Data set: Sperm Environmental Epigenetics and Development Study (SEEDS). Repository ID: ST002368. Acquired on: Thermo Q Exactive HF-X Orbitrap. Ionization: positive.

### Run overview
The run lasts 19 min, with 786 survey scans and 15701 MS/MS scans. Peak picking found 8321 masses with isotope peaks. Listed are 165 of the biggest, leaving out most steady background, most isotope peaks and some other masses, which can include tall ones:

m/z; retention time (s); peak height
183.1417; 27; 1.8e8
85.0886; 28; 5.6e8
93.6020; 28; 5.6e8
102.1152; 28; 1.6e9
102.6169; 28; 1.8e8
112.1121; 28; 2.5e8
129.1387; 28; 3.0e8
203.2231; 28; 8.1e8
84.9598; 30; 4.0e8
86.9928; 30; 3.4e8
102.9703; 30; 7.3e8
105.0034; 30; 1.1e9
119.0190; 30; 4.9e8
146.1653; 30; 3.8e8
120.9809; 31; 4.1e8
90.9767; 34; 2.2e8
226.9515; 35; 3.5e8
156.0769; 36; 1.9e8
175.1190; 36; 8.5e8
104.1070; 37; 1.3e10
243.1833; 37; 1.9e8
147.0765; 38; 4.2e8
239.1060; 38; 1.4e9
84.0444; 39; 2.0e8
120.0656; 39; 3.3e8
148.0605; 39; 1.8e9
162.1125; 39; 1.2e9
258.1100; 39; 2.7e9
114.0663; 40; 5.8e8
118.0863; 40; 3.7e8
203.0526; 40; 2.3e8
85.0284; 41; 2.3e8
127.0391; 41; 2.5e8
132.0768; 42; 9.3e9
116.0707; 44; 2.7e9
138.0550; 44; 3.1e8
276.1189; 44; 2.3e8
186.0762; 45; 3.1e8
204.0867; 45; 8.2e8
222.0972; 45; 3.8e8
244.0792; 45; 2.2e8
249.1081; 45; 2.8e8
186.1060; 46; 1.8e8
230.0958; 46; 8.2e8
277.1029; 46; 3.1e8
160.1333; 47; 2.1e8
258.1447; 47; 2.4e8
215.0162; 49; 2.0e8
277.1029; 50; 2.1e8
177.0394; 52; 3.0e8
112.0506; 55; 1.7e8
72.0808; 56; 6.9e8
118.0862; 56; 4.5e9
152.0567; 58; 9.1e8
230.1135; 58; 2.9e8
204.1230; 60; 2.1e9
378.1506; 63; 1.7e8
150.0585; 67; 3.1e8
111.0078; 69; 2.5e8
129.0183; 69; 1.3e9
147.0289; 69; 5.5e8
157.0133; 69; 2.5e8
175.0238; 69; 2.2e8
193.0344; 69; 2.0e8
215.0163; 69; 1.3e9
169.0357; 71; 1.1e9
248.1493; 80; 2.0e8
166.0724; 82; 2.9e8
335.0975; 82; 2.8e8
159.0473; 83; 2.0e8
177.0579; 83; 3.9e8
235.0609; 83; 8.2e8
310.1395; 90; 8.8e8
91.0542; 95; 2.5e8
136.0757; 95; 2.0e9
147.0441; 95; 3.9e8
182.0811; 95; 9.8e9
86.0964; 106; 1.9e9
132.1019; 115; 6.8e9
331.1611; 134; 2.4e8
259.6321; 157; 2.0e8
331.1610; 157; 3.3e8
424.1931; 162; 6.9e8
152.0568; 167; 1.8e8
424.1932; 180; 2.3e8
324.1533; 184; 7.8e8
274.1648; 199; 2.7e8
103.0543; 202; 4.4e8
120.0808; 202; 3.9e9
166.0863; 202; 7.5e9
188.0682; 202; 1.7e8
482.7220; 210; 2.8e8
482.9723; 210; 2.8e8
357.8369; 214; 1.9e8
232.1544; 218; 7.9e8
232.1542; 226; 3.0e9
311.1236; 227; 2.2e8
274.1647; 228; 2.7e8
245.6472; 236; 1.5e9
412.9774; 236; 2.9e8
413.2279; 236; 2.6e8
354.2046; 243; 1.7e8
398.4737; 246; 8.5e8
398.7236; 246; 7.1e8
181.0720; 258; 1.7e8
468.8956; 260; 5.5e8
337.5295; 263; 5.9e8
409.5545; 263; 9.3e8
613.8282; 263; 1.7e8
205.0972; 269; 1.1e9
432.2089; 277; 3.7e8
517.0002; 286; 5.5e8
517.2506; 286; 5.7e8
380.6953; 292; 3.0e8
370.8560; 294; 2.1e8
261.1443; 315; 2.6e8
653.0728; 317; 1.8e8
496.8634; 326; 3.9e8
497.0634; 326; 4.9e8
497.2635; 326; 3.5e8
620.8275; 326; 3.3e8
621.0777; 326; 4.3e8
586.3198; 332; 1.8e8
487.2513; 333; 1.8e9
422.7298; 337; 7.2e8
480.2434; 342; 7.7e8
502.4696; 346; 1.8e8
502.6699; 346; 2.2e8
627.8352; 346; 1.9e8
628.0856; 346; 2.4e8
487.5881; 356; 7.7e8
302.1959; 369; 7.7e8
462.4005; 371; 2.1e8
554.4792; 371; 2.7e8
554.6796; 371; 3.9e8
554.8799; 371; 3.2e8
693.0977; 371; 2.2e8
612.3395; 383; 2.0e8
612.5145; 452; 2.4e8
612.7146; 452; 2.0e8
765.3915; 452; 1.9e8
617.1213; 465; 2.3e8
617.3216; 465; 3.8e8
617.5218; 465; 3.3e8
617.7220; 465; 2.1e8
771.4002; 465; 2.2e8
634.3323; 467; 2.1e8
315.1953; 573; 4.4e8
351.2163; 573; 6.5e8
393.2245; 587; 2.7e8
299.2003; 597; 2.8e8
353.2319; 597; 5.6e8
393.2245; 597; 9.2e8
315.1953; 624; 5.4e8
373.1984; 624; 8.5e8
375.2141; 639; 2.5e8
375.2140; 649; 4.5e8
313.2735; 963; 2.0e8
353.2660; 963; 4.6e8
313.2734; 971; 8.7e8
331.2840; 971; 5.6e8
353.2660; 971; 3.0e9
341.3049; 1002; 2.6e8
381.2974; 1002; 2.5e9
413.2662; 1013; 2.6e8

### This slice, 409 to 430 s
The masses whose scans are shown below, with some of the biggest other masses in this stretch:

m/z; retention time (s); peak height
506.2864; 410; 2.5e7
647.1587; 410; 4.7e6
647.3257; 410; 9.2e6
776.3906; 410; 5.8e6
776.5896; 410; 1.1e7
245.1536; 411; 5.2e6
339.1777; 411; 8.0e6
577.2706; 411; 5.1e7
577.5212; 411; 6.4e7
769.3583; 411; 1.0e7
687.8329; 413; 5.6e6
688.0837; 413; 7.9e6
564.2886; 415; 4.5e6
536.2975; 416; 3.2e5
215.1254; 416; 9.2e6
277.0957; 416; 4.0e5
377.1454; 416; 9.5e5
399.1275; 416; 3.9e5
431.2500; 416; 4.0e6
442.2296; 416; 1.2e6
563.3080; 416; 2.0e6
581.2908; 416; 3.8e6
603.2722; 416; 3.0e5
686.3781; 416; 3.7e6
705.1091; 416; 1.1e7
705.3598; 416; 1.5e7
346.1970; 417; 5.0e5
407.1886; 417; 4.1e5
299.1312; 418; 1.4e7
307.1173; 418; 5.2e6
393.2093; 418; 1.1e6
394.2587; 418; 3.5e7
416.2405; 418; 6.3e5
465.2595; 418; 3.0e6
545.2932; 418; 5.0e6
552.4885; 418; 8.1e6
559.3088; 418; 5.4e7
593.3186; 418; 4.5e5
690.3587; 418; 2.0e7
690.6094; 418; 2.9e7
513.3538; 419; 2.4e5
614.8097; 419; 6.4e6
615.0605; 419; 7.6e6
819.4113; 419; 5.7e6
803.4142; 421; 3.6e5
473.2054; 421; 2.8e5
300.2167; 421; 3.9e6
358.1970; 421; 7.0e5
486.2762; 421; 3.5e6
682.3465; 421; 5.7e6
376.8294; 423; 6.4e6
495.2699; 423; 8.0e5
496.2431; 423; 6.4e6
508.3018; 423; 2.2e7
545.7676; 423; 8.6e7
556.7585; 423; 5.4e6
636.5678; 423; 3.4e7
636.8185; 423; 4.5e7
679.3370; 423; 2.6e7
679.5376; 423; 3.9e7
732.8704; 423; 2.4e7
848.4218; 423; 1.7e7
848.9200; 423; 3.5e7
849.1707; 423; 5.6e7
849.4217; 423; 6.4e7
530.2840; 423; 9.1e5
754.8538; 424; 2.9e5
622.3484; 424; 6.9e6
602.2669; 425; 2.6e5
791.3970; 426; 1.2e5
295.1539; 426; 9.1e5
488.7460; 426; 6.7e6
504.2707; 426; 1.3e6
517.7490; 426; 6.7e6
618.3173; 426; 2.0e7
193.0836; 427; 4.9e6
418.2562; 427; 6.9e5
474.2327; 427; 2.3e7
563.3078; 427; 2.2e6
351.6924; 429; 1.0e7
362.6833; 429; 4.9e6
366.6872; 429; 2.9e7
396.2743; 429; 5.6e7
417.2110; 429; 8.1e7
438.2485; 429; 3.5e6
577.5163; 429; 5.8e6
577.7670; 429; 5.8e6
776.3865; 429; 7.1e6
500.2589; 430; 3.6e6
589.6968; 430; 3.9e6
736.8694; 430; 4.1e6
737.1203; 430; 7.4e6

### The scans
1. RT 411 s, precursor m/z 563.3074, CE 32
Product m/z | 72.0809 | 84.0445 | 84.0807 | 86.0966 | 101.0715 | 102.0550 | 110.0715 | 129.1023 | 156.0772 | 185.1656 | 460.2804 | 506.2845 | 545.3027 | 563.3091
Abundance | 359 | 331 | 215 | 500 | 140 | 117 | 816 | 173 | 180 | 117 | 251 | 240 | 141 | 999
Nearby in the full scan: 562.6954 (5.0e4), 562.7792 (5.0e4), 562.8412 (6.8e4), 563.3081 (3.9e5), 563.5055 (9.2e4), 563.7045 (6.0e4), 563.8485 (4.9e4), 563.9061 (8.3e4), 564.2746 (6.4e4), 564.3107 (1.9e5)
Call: Small ions: 110.0715 C5H8N3+, 86.0966 C5H12N+, 84.0807 C5H10N+, 84.0445 C4H6NO+, 72.0809 C4H10N+. Often a marker: 110.0715 (histidine immonium), 86.0966 (leucine or isoleucine immonium), 84.0807 (lysine or pipecolate immonium); isomers are possible. Candidate ion formulas, none certain: C28H43N4O8+ 0.32. The spectrum may be mixed.

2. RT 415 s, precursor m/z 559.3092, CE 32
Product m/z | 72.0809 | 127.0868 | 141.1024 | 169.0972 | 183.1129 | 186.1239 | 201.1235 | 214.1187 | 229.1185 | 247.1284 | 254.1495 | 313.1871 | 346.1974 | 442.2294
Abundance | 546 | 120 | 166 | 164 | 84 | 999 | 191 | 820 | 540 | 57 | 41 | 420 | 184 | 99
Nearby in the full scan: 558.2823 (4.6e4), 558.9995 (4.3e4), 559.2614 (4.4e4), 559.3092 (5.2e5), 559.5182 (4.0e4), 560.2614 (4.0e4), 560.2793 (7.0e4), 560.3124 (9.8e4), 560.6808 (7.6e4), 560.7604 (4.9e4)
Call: Ion C24H43N6O9+, likely [M+H]+ of C24H42N6O9; structure open. Confidence 1.00. Class: Carboxylic acids and derivatives.
Possible structures for C24H42N6O9 [M+H]+ (probability): 0.15 CC(C)C(NC(=O)C(CCC(=O)O)NC(=O)C(NC(=O)C(NC(=O)C(N)CC(N)=O)C(C)C)C(C)C)C(=O)O (in silico); 0.85 something else

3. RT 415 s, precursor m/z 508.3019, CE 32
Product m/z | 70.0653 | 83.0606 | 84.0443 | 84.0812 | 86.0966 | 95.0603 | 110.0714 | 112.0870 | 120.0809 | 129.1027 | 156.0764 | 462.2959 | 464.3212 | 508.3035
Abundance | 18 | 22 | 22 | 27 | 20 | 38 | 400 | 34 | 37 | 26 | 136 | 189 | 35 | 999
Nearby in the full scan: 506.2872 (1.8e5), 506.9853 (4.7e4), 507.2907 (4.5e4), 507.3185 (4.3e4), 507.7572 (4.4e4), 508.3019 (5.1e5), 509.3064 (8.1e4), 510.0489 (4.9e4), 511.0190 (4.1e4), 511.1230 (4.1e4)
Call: Losses from the precursor: CH2O2 to 462.2959. Ion formula probably C26H42N3O7+. Confidence 0.75.

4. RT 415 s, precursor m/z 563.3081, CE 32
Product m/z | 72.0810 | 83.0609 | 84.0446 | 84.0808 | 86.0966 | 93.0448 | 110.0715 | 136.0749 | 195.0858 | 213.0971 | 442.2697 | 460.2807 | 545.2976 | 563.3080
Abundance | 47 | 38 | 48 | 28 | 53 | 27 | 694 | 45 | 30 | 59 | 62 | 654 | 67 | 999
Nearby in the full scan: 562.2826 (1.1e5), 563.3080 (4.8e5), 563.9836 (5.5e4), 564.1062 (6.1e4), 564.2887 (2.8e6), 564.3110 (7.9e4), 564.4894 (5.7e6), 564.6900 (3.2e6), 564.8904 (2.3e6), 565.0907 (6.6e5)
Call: Candidate ion formulas, none certain: C28H43N4O8+ 0.53. If right, neutral C28H42N4O8, [M+H]+. Assuming C28H43N4O8+: assigned product ions: 545.2976 C28H41N4O7+, 460.2807 C25H38N3O5+, 442.2697 C25H36N3O4+, 110.0715 C5H8N3+.

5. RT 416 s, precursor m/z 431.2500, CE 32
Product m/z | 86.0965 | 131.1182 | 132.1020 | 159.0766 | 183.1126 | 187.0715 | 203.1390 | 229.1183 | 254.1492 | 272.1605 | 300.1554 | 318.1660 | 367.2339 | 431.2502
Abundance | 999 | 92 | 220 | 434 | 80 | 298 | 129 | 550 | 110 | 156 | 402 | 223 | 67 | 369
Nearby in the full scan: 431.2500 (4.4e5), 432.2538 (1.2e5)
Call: Ion C19H35N4O7+, likely [M+H]+ of C19H34N4O7; structure open. Confidence 1.00.

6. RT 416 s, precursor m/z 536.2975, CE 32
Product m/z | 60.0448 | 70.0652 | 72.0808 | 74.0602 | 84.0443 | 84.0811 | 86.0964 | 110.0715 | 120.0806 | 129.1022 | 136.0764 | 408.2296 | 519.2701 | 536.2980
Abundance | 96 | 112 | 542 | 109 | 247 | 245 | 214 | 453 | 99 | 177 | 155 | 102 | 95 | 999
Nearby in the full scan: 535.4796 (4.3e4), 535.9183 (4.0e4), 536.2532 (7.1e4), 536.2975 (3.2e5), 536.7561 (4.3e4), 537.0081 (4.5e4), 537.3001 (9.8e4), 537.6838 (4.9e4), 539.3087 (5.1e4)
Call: Losses from the precursor: NH3 to 519.2701. Small ions: 110.0715 C5H8N3+, 86.0964 C5H12N+, 84.0811 C5H10N+, 84.0443 C4H6NO+, 72.0808 C4H10N+. Often a marker: 110.0715 (histidine immonium), 86.0964 (leucine or isoleucine immonium), 84.0811 (lysine or pipecolate immonium); isomers are possible.

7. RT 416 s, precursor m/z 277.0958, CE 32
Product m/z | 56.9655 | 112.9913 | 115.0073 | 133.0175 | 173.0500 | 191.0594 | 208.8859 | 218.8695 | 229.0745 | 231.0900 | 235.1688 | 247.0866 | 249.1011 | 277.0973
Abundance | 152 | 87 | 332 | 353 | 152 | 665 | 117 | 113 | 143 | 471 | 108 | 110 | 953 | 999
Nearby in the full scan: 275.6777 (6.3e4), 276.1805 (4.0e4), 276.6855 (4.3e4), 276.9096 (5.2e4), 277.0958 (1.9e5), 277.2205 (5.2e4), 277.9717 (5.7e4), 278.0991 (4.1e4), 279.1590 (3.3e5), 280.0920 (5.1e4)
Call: Probably not a sample metabolite as such: calcium adduct ion, CaC10H21O6+. Confidence 0.53.

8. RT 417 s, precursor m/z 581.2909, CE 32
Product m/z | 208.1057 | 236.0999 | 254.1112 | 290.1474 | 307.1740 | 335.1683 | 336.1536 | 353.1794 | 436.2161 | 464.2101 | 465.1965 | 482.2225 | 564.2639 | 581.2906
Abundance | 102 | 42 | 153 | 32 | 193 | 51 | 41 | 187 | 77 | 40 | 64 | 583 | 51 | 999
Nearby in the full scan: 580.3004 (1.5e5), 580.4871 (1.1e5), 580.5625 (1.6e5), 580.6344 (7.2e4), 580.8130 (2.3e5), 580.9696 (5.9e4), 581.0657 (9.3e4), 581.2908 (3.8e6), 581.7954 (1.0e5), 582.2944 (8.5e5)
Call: Fragments: 482.2225 C19H33N5NaO8+, 465.1965 C19H30N4NaO8+, 436.2161 C18H31N5NaO6+, 307.1740 C13H24N4NaO3+, 254.1112 C9H17N3NaO4+, 208.1057 C8H15N3NaO2+. Ion C24H42N6NaO9+, likely [M+Na]+ of C24H42N6O9; structure open. Confidence 1.00. Class: Carboxylic acids and derivatives.
Possible structures for C24H42N6O9 [M+Na]+ (probability): 0.18 CC(C)C(NC(=O)C(CCC(=O)O)NC(=O)C(NC(=O)C(NC(=O)C(N)CC(N)=O)C(C)C)C(C)C)C(=O)O (in silico); 0.82 something else

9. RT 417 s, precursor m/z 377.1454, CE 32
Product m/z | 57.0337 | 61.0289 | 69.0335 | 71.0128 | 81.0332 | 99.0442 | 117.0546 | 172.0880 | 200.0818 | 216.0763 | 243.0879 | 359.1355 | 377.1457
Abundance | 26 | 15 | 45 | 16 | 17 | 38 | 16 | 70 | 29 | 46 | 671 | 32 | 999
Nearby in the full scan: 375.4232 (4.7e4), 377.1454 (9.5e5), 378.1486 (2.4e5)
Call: Assigned product ions: 243.0879 C12H11N4O2+, 216.0763 C11H10N3O2+, 172.0880 C10H10N3+, 69.0335 C4H5O+. Putatively Riboflavin (C17H20N4O6, [M+H]+): Cc1cc2nc3c(=O)[nH]c(=O)nc-3n(CC(O)C(O)C(O)CO)c2cc1C No standard was run, so an isomer is possible. (Organoheterocyclic compounds > Pteridines and derivatives)

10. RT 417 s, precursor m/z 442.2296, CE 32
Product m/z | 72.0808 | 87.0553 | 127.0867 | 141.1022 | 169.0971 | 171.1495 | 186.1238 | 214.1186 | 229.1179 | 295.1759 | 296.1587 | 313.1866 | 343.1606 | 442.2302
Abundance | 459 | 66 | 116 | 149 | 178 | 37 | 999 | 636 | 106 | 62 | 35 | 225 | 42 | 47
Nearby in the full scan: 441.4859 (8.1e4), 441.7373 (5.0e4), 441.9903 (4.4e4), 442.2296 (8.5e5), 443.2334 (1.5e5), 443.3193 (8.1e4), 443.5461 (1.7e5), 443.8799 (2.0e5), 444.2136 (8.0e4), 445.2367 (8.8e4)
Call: Losses from the precursor: C5H7NO3 to 313.1866. Ion formula probably C19H32N5O7+. Confidence 0.78.

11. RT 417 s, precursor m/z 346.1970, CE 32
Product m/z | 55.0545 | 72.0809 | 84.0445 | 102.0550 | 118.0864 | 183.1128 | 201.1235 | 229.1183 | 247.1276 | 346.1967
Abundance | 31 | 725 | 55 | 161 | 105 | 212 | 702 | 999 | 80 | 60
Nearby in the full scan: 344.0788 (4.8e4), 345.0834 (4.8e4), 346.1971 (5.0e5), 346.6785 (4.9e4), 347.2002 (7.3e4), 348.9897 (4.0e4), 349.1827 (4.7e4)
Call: Fragments: 229.1183 C10H17N2O4+, 201.1235 C9H17N2O3+, 72.0809 C4H10N+. Ion C15H28N3O6+, likely [M+H]+ of C15H27N3O6; structure open. Confidence 0.99.
Possible structures for C15H27N3O6 [M+H]+ (probability): 0.28 Val-Glu-Val, CC(C)C(N)C(=O)NC(CCC(=O)O)C(=O)NC(C(=O)O)C(C)C; 0.10 Glu-Val-Val, CC(C)C(NC(=O)C(NC(=O)C(N)CCC(=O)O)C(C)C)C(=O)O; 0.62 something else

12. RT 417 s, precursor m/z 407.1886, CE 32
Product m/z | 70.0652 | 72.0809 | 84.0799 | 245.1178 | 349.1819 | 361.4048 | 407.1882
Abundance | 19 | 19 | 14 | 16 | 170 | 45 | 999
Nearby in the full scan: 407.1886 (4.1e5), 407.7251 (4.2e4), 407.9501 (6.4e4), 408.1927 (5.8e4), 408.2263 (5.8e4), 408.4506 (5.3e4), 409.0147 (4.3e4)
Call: Small ions: 72.0809 C4H10N+, 70.0652 C4H8N+.

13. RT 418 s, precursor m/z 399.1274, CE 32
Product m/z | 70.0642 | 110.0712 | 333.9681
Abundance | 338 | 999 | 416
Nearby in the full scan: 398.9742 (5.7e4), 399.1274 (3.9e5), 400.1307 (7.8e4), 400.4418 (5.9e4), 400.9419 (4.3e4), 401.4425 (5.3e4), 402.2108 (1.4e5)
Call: Appears at about the same time as scan 9, and the two masses fit one molecule, C17H20N4O6, as [M+H]+ there and [M+Na]+ here. Tentatively Riboflavin, Cc1cc2nc3c(=O)[nH]c(=O)nc-3n(CC(O)C(O)C(O)CO)c2cc1C (C17H20N4O6, [M+Na]+). Confidence 0.63. Class: Pteridines and derivatives. This scan alone may not settle the call.
Possible structures for C17H20N4O6 [M+Na]+ (probability): 0.63 Riboflavin, Cc1cc2nc3c(=O)[nH]c(=O)nc-3n(CC(O)C(O)C(O)CO)c2cc1C; 0.10 Cc1cc2nc(-c3nnco3)c(=O)n(CC(O)C(O)C(O)CO)c2cc1C; 0.09 Cc1cc(CC(O)C(O)C(O)CO)c2nc3[nH]c(=O)[nH]c(=O)c3nc2c1C; 0.18 something else

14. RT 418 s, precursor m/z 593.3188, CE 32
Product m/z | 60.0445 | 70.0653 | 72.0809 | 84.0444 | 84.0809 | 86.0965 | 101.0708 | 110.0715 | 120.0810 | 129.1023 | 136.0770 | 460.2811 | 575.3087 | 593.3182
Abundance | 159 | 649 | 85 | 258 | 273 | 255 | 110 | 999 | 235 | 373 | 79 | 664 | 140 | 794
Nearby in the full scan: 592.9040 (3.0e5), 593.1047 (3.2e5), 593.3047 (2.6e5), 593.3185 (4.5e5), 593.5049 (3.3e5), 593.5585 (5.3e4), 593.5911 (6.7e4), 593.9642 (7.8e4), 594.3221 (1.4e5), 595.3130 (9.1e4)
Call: Candidate ion formulas, none certain: C29H45N4O9+ 0.54. If right, neutral C29H44N4O9, [M+H]+. Assuming C29H45N4O9+: fragment formulas: 460.2811 C25H38N3O5+, 129.1023 C6H13N2O+, 110.0715 C5H8N3+, 70.0653 C4H8N+. The spectrum may be mixed.

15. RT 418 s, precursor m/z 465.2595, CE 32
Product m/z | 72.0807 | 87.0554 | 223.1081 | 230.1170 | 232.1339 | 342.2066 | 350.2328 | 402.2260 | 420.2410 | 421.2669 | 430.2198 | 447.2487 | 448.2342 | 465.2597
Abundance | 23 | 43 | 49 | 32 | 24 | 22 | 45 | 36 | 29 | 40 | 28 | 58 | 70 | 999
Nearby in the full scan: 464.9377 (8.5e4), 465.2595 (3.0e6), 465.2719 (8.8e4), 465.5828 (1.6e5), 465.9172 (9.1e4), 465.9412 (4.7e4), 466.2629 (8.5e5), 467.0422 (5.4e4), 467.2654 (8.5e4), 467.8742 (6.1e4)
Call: Composition C24H37N2O7+; not identified further. Confidence 0.99.

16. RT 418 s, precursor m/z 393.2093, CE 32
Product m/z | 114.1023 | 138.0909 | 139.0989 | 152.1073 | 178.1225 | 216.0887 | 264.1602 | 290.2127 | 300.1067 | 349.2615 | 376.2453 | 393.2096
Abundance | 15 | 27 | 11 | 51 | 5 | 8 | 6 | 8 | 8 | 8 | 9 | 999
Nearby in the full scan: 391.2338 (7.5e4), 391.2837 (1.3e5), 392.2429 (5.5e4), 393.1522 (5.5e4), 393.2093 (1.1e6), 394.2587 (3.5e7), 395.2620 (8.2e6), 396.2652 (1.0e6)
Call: Composition C16H34NaO9+; not identified further. Another ion of the same compound would help confirm this.

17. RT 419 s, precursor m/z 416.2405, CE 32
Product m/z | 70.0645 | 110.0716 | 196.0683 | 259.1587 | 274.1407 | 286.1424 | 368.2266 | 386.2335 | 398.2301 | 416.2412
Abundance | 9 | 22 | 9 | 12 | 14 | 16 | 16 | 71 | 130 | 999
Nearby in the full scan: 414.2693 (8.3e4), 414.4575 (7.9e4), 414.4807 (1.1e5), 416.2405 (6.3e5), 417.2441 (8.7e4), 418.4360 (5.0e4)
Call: Losses from the precursor: H2O to 398.2301. Ion formula probably C22H35NNaO5+. Another ion of the same compound would help confirm this. Confidence 0.70.

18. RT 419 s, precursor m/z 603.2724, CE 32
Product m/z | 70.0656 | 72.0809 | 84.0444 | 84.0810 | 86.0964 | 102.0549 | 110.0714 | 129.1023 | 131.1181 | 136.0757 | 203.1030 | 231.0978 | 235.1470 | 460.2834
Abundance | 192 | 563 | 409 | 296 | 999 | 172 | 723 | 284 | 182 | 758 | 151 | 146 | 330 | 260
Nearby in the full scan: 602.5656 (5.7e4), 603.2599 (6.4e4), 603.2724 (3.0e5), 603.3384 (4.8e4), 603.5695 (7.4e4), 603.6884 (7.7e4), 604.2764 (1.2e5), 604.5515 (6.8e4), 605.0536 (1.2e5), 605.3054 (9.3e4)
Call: Comes out with scan 8, and the two masses fit one molecule, C24H42N6O9, as [M+Na]+ there and [M+2Na-H]+ here. Without that clue: Small ions: 136.0757 C8H10NO+, 110.0714 C5H8N3+, 86.0964 C5H12N+, 84.0444 C4H6NO+, 72.0809 C4H10N+. Often a marker: 136.0757 (tyrosine immonium), 110.0714 (histidine immonium), 86.0964 (leucine or isoleucine immonium); isomers are possible. The spectrum may be mixed.

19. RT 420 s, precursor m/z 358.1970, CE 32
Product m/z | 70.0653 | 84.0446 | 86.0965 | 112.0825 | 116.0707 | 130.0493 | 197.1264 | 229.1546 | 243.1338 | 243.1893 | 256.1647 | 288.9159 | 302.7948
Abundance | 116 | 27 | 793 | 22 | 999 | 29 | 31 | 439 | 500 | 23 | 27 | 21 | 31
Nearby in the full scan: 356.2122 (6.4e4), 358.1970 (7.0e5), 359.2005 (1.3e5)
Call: Ion C16H28N3O6+, likely [M+H]+ of C16H27N3O6; structure open. Confidence 0.93. Class: Carboxylic acids and derivatives.
Possible structures for C16H27N3O6 [M+H]+ (probability): 0.12 CCC(C)C(NC(=O)C(CO)NC(C)=O)C(=O)N1CCCC1C(=O)O (in silico); 0.88 something else

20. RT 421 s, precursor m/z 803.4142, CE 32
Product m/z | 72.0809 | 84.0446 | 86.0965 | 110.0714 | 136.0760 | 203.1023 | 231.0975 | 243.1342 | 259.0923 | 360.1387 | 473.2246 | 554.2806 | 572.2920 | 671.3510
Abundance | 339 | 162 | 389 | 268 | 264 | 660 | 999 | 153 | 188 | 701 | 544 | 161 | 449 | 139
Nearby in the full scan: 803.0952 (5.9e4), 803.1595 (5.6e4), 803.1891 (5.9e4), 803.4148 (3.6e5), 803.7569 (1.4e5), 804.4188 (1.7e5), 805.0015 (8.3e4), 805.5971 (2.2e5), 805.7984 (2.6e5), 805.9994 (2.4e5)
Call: Small ions: 136.0760 C8H10NO+, 110.0714 C5H8N3+, 86.0965 C5H12N+, 84.0446 C4H6NO+, 72.0809 C4H10N+. Often a marker: 136.0760 (tyrosine immonium), 110.0714 (histidine immonium), 86.0965 (leucine or isoleucine immonium); isomers are possible.

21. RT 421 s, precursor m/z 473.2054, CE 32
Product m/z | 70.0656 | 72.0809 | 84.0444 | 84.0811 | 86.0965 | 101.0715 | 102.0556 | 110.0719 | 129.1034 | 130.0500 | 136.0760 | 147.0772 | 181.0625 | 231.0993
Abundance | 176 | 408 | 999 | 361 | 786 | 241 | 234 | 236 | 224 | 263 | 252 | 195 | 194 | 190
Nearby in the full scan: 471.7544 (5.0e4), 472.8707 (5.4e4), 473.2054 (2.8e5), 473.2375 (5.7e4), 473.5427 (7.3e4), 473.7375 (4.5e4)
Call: Small ions: 130.0500 C5H8NO3+, 86.0965 C5H12N+, 84.0811 C5H10N+, 84.0444 C4H6NO+, 72.0809 C4H10N+. Often a marker: 86.0965 (leucine or isoleucine immonium), 84.0811 (lysine or pipecolate immonium), 84.0444 (glutamate or glutamine fragment); isomers are possible.

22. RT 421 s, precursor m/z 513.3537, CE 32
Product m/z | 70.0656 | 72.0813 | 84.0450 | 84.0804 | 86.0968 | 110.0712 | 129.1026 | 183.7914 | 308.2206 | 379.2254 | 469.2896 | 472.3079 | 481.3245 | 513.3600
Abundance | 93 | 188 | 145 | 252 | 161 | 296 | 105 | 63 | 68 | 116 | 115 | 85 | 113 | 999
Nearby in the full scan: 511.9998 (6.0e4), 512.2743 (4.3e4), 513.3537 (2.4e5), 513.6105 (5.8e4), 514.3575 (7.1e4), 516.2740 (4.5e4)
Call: Small ions: 110.0712 C5H8N3+, 86.0968 C5H12N+, 84.0804 C5H10N+, 84.0450 C4H6NO+, 72.0813 C4H10N+. Often a marker: 110.0712 (histidine immonium), 86.0968 (leucine or isoleucine immonium), 84.0804 (lysine or pipecolate immonium); isomers are possible.

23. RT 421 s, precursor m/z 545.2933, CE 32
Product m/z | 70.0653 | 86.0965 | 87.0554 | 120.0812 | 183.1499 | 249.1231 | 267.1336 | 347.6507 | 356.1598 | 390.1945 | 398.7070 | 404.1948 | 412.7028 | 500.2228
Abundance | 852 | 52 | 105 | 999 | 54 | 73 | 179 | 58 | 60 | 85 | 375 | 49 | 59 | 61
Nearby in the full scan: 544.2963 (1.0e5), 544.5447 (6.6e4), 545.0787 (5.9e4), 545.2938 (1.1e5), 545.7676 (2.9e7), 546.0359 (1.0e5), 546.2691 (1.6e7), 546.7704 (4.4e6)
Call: Small ions: 120.0812 C8H10N+, 87.0554 C3H7N2O+, 86.0965 C5H12N+, 70.0653 C4H8N+. Often a marker: 120.0812 (phenylalanine immonium), 70.0653 (proline immonium); isomers are possible. The spectrum may be mixed.

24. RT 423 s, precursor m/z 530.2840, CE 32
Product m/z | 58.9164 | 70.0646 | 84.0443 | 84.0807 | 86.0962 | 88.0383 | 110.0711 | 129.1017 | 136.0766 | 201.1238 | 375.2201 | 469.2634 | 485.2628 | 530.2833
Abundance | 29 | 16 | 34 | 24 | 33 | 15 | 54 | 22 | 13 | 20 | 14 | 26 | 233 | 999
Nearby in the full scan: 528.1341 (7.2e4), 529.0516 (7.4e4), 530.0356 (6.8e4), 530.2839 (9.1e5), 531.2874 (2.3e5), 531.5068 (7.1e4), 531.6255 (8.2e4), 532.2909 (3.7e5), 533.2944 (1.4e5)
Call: Losses from the precursor: CH3NO to 485.2628. Ion formula probably C26H41N3NaO7+. Another ion of the same compound would help confirm this. Confidence 0.74.

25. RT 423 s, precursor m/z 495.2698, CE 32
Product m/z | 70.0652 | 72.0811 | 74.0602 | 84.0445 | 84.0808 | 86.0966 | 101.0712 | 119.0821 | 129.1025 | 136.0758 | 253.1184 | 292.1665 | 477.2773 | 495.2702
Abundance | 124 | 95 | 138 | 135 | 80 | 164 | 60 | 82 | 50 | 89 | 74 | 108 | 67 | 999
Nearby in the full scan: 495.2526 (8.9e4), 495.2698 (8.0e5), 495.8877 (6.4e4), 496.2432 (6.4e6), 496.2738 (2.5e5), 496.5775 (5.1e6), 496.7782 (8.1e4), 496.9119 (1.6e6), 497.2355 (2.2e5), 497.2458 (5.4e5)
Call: Small ions: 86.0966 C5H12N+, 84.0445 C4H6NO+, 74.0602 C3H8NO+, 72.0811 C4H10N+, 70.0652 C4H8N+. Often a marker: 86.0966 (leucine or isoleucine immonium), 84.0445 (glutamate or glutamine fragment), 70.0652 (proline immonium); isomers are possible.

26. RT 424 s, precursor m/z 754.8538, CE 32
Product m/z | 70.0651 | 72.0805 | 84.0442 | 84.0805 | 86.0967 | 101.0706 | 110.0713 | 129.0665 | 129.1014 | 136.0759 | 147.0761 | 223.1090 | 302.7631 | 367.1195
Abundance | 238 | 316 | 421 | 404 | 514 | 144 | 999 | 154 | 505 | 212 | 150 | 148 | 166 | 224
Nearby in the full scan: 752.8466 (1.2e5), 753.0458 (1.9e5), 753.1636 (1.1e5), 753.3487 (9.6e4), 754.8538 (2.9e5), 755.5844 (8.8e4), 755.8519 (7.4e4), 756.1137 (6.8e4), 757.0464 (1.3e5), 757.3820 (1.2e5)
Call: Small ions: 110.0713 C5H8N3+, 86.0967 C5H12N+, 84.0805 C5H10N+, 84.0442 C4H6NO+, 72.0805 C4H10N+. Often a marker: 110.0713 (histidine immonium), 86.0967 (leucine or isoleucine immonium), 84.0805 (lysine or pipecolate immonium); isomers are possible.

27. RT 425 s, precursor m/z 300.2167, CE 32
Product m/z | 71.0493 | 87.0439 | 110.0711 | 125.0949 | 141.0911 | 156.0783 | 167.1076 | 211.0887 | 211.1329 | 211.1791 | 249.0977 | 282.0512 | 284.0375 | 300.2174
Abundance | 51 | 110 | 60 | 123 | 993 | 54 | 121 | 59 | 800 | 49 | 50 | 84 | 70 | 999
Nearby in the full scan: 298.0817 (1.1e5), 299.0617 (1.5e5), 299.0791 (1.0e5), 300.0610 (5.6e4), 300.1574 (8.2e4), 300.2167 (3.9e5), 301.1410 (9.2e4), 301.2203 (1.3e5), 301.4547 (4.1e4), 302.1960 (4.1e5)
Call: Composition C16H30NO4+; not identified further. Confidence 0.94.

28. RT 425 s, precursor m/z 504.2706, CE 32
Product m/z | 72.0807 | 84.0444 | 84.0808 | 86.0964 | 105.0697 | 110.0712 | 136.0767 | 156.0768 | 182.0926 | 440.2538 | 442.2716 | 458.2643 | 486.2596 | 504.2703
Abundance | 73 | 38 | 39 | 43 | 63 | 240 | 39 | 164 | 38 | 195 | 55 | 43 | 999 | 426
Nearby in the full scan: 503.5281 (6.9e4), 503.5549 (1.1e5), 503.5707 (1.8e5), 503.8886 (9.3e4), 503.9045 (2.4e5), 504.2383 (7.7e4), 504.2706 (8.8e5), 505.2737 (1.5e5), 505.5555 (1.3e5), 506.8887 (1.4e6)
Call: Losses from the precursor: H2O to 486.2596, CH2O2 + H2O to 440.2538. Ion C26H38N3O7+, likely [M+H]+ of C26H37N3O7; structure open. Confidence 0.75.

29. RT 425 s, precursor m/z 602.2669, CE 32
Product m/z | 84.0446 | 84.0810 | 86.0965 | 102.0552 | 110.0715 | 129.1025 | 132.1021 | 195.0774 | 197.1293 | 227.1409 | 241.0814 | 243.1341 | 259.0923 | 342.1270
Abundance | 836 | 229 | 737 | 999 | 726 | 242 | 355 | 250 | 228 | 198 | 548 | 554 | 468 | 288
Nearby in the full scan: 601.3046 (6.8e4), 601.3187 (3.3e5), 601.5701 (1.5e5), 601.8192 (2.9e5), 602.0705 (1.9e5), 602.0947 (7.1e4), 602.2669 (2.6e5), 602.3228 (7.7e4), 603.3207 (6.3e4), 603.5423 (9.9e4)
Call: Small ions: 132.1021 C6H14NO2+, 110.0715 C5H8N3+, 102.0552 C4H8NO2+, 86.0965 C5H12N+, 84.0446 C4H6NO+. Often a marker: 110.0715 (histidine immonium), 86.0965 (leucine or isoleucine immonium), 84.0446 (glutamate or glutamine fragment); isomers are possible. The spectrum may be mixed.

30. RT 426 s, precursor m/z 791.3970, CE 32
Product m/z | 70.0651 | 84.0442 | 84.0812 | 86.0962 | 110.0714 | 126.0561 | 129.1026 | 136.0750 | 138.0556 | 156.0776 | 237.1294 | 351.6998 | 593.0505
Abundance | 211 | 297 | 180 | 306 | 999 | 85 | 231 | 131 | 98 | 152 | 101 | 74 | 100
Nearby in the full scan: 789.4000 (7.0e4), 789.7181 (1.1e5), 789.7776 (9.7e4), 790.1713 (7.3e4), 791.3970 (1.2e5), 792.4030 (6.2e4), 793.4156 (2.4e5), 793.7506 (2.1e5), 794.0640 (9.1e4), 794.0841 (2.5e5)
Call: Small ions: 129.1026 C6H13N2O+, 110.0714 C5H8N3+, 86.0962 C5H12N+, 84.0442 C4H6NO+, 70.0651 C4H8N+. Often a marker: 110.0714 (histidine immonium), 86.0962 (leucine or isoleucine immonium), 84.0442 (glutamate or glutamine fragment); isomers are possible.

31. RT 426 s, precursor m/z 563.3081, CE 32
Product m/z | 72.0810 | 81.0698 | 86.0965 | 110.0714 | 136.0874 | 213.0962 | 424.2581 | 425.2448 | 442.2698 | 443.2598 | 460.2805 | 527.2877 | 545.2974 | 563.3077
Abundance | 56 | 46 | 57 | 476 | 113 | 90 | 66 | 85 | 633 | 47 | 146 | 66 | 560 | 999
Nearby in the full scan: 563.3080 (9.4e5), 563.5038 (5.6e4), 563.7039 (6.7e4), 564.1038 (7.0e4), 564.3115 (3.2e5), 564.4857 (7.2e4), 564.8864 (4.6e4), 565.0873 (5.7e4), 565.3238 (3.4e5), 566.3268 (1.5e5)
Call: Losses from the precursor: H2O to 545.2974, 2 H2O to 527.2877. Peaks explained: 545.2974 C28H41N4O7+, 442.2698 C25H36N3O4+, 110.0714 C5H8N3+. Ion formula probably C28H43N4O8+. Confidence 0.59.

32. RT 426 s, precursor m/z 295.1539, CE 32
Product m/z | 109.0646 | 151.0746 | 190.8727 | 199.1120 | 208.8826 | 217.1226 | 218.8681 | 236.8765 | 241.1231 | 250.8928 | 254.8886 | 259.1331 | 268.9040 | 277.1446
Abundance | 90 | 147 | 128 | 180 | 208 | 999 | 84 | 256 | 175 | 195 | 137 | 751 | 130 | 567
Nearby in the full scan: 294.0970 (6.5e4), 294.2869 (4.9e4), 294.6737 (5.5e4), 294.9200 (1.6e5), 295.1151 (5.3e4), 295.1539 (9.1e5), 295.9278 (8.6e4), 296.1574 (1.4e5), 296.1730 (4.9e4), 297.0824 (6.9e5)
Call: Ion C16H23O5+, likely [M+H]+ of C16H22O5; structure open. Confidence 0.94.

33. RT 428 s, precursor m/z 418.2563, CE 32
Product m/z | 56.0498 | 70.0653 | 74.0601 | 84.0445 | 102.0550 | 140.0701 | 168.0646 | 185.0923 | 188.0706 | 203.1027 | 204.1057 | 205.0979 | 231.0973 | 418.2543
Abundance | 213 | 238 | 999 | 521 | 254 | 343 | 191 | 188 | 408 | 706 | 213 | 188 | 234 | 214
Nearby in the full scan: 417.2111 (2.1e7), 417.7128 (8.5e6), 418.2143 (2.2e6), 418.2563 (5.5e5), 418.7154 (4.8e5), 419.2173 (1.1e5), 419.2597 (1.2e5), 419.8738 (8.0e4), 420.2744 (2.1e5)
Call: Composition C22H37NNaO5+; not identified further. Another ion of the same compound would help confirm this. Confidence 0.97.

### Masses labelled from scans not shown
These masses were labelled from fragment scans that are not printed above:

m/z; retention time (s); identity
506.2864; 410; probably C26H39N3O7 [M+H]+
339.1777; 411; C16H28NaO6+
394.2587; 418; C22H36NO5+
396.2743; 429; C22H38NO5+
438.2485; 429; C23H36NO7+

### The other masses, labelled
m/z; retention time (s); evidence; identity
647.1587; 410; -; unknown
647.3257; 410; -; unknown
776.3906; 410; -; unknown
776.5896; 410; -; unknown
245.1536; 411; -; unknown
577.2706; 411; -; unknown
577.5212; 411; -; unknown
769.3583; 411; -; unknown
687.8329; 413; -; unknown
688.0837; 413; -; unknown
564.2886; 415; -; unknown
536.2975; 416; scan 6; unknown
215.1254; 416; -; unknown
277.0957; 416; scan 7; probably a calcium adduct ion
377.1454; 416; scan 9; putatively Riboflavin, C17H20N4O6 [M+H]+
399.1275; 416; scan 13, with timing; probably [M+Na]+ of the molecule that gives 377.1454 (putatively Riboflavin)
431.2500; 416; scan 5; probably C19H34N4O7 [M+H]+
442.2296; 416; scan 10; tentatively C19H32N5O7+
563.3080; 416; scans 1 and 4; unknown
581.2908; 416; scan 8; probably C24H42N6O9 [M+Na]+
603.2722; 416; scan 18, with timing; probably [M+2Na-H]+ of the molecule that gives 581.2908 (C24H42N6O9)
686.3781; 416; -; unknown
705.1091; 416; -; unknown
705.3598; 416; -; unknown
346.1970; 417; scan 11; probably C15H27N3O6 [M+H]+
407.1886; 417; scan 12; unknown
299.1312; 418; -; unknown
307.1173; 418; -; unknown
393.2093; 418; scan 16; probably C16H34NaO9+
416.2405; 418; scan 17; tentatively C22H35NNaO5+
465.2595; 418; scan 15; C24H37N2O7+
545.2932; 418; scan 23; unknown
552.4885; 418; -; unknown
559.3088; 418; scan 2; probably C24H42N6O9 [M+H]+
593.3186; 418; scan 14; unknown
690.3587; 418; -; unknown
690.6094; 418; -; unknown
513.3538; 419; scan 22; unknown
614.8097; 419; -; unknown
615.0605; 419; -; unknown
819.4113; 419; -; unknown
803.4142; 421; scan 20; unknown
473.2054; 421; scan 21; unknown
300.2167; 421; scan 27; C16H30NO4+
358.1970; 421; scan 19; probably C16H27N3O6 [M+H]+
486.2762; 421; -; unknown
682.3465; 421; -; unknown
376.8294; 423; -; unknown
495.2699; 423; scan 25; unknown
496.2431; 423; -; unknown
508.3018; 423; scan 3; tentatively C26H42N3O7+
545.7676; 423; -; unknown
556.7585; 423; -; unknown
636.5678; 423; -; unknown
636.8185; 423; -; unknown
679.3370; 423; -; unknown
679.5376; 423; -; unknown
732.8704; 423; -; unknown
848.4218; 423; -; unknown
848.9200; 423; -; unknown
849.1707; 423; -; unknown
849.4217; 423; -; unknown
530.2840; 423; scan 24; tentatively C26H41N3NaO7+
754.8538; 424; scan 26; unknown
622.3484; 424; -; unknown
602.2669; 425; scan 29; unknown
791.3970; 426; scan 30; unknown
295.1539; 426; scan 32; probably C16H22O5 [M+H]+
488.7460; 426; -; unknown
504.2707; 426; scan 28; probably C26H37N3O7 [M+H]+
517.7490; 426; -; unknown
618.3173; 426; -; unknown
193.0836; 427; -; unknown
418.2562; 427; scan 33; probably C22H37NNaO5+
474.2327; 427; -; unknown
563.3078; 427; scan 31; tentatively C28H43N4O8+
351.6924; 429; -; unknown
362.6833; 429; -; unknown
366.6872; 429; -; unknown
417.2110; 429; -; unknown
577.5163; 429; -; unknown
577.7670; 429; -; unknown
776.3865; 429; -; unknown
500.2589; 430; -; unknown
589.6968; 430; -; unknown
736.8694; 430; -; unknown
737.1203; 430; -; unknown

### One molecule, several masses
- At 416 s, 2 masses probably come from one molecule, putatively Riboflavin (C17H20N4O6): 377.1454 [M+H]+ and 399.1275 [M+Na]+.
- At 416 s, 2 masses probably come from one molecule, C24H42N6O9: 581.2908 [M+Na]+ and 603.2722 [M+2Na-H]+.